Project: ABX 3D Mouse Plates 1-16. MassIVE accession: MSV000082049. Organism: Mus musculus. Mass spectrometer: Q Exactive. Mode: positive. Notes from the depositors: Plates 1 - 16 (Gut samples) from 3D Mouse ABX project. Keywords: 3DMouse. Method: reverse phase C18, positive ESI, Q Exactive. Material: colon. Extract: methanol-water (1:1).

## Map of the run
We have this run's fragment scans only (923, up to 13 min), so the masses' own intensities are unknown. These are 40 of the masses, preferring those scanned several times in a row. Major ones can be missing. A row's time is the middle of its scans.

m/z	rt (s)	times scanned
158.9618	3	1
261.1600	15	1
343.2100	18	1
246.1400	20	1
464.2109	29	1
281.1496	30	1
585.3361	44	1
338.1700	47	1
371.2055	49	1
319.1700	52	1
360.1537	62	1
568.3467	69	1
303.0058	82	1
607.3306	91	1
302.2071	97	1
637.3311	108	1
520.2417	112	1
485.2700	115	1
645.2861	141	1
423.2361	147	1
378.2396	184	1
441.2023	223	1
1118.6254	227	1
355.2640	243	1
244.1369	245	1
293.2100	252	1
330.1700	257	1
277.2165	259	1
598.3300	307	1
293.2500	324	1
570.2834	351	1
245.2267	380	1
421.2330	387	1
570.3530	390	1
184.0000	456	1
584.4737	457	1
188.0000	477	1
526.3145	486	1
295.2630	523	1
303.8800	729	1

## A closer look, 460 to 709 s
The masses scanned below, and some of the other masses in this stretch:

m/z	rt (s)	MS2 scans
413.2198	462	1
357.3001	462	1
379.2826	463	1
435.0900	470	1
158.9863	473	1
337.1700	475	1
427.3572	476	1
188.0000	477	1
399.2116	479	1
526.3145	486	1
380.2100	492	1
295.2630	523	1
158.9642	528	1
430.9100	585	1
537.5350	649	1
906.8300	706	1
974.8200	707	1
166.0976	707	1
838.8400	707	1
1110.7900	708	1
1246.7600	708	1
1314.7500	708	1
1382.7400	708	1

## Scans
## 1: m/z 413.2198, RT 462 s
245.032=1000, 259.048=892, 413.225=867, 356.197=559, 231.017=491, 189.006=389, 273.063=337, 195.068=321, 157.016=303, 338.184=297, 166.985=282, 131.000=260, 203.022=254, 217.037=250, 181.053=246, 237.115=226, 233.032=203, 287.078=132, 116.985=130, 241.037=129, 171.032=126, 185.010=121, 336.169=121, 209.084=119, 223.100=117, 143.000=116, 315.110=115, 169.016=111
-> Reads as calcium adduct ion (CaC18H35N3O5+).

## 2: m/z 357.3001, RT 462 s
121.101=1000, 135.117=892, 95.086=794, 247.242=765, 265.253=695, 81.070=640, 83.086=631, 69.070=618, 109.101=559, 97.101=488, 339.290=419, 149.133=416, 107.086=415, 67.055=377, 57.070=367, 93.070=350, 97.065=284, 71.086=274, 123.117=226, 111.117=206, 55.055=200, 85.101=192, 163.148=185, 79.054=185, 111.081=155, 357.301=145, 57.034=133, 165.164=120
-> Tentatively the lipid MG 18:1 (C21H40O4, [M+H]+).
Annotated peaks:
- 55.055 = C4H7+
- 57.034 = C3H5O+
- 57.070 = C4H9+
- 67.055 = C5H7+
- 69.070 = C5H9+
- 71.086 = C5H11+
- 79.054 = C6H7+
- 81.070 = C6H9+
- 83.086 = C6H11+
- 85.101 = C6H13+
- 93.070 = C7H9+
- 95.086 = C7H11+
- 97.065 = C6H9O+
- 97.101 = C7H13+
- 107.086 = C8H11+
- 109.101 = C8H13+
- 111.081 = C7H11O+
- 111.117 = C8H15+
- 121.101 = C9H13+
- 123.117 = C9H15+
- 135.117 = C10H15+
- 149.133 = C11H17+
- 163.148 = C12H19+
- 165.164 = C12H21+ loss of C9H20O4
- 247.242 = C18H31+
- 265.253 = C18H33O+ loss of C3H8O3
- 339.290 = C21H39O3+ loss of H2O
- 357.301 = C21H41O4+ precursor

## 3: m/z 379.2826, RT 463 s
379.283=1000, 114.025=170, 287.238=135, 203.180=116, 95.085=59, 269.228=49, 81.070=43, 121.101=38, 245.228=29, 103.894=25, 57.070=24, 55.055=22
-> Appears at about the same time as scan 2, and together they fit one molecule, C21H40O4, as [M+H]+ there and [M+Na]+ here. Going by this scan only: Best ion formula, uncertain: C23H39O4+. A better scan would help confirm this.
Annotated peaks:
- 55.055 = C4H7+
- 57.070 = C4H9+
- 81.070 = C6H9+
- 95.085 = C7H11+
- 121.101 = C9H13+
- 203.180 = C15H23+ loss of C8H16O4
- 245.228 = C18H29+ loss of C5H10O4
- 269.228 = C20H29+
- 287.238 = C20H31O+ loss of C3H8O3
- 379.283 = C23H39O4+ precursor

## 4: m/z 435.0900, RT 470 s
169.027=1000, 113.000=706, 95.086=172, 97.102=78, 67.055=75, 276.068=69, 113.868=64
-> Tentative formulas, best first: C13H24O14P+, score 0.59; C18H20NaO11+, score 0.36. If right, neutral C13H23O14P, [M+H]+. Assuming C13H24O14P+: assigned product ions: 169.027 C4H10O5P+, 113.000 CH6O4P+, 97.102 C7H13+, 95.086 C7H11+, 67.055 C5H7+. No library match.

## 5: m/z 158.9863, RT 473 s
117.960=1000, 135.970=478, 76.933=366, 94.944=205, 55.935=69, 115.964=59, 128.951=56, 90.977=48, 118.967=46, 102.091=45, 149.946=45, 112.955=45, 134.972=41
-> Likely inorganic or metal-containing ion.

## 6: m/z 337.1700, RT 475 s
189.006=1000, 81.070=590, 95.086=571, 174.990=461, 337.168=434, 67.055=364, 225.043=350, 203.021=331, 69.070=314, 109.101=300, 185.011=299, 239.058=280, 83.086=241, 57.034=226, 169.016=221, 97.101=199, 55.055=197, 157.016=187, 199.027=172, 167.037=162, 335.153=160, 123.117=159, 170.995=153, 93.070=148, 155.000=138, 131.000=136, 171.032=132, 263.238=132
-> Low-mass fragments fit 123.117 C9H15+, 109.101 C8H13+, 97.101 C7H13+, 95.086 C7H11+, 93.070 C7H9+, 83.086 C6H11+, 81.070 C6H9+, 69.070 C5H9+, 67.055 C5H7+, 57.034 C3H5O+, 55.055 C4H7+. Formula: undetermined. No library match.

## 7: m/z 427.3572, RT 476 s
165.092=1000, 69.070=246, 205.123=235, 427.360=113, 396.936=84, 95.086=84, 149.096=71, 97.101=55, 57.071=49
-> Composition C29H47O2+; not identified further.
Annotated peaks:
- 57.071 = C4H9+
- 69.070 = C5H9+
- 95.086 = C7H11+
- 97.101 = C7H13+
- 149.096 = C10H13O+
- 165.092 = C10H13O2+
- 205.123 = C13H17O2+
- 427.360 = C29H47O2+ precursor

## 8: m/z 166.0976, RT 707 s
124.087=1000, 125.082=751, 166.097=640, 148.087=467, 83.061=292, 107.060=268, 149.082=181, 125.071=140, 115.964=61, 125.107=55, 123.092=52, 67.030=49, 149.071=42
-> Ion C8H12N3O+, likely [M+H]+ of C8H11N3O; structure open.
Annotated peaks:
- 67.030 = C3H3N2+ loss of C5H9NO
- 83.061 = C4H7N2+ loss of C4H5NO
- 107.060 = C6H7N2+ loss of C2H5NO
- 123.092 = C7H11N2+ loss of HNCO
- 124.087 = C6H10N3+ loss of C2H2O
- 125.071 = C6H9N2O+ loss of C2H3N
- 148.087 = C8H10N3+ loss of H2O
- 149.071 = C8H9N2O+ loss of NH3
- 166.097 = C8H12N3O+ precursor

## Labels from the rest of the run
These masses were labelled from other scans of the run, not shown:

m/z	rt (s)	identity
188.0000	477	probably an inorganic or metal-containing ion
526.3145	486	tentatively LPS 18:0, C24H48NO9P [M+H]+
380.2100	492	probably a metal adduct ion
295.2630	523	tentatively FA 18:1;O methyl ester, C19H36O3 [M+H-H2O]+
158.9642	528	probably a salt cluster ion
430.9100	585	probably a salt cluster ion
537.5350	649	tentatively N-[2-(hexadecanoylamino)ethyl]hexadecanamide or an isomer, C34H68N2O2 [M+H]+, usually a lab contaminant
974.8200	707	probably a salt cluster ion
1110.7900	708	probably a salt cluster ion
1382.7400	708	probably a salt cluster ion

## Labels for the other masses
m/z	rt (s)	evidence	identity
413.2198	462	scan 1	probably a calcium adduct ion
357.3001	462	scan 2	tentatively MG 18:1, C21H40O4 [M+H]+
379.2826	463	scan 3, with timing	tentatively C23H39O4+, though it may just be [M+Na]+ of the molecule that gives 357.3001 (tentatively MG 18:1)
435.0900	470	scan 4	unknown
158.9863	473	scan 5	probably an inorganic or metal-containing ion
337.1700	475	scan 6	unknown
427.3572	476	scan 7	C29H47O2+
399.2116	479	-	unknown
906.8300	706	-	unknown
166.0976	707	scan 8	probably C8H11N3O [M+H]+
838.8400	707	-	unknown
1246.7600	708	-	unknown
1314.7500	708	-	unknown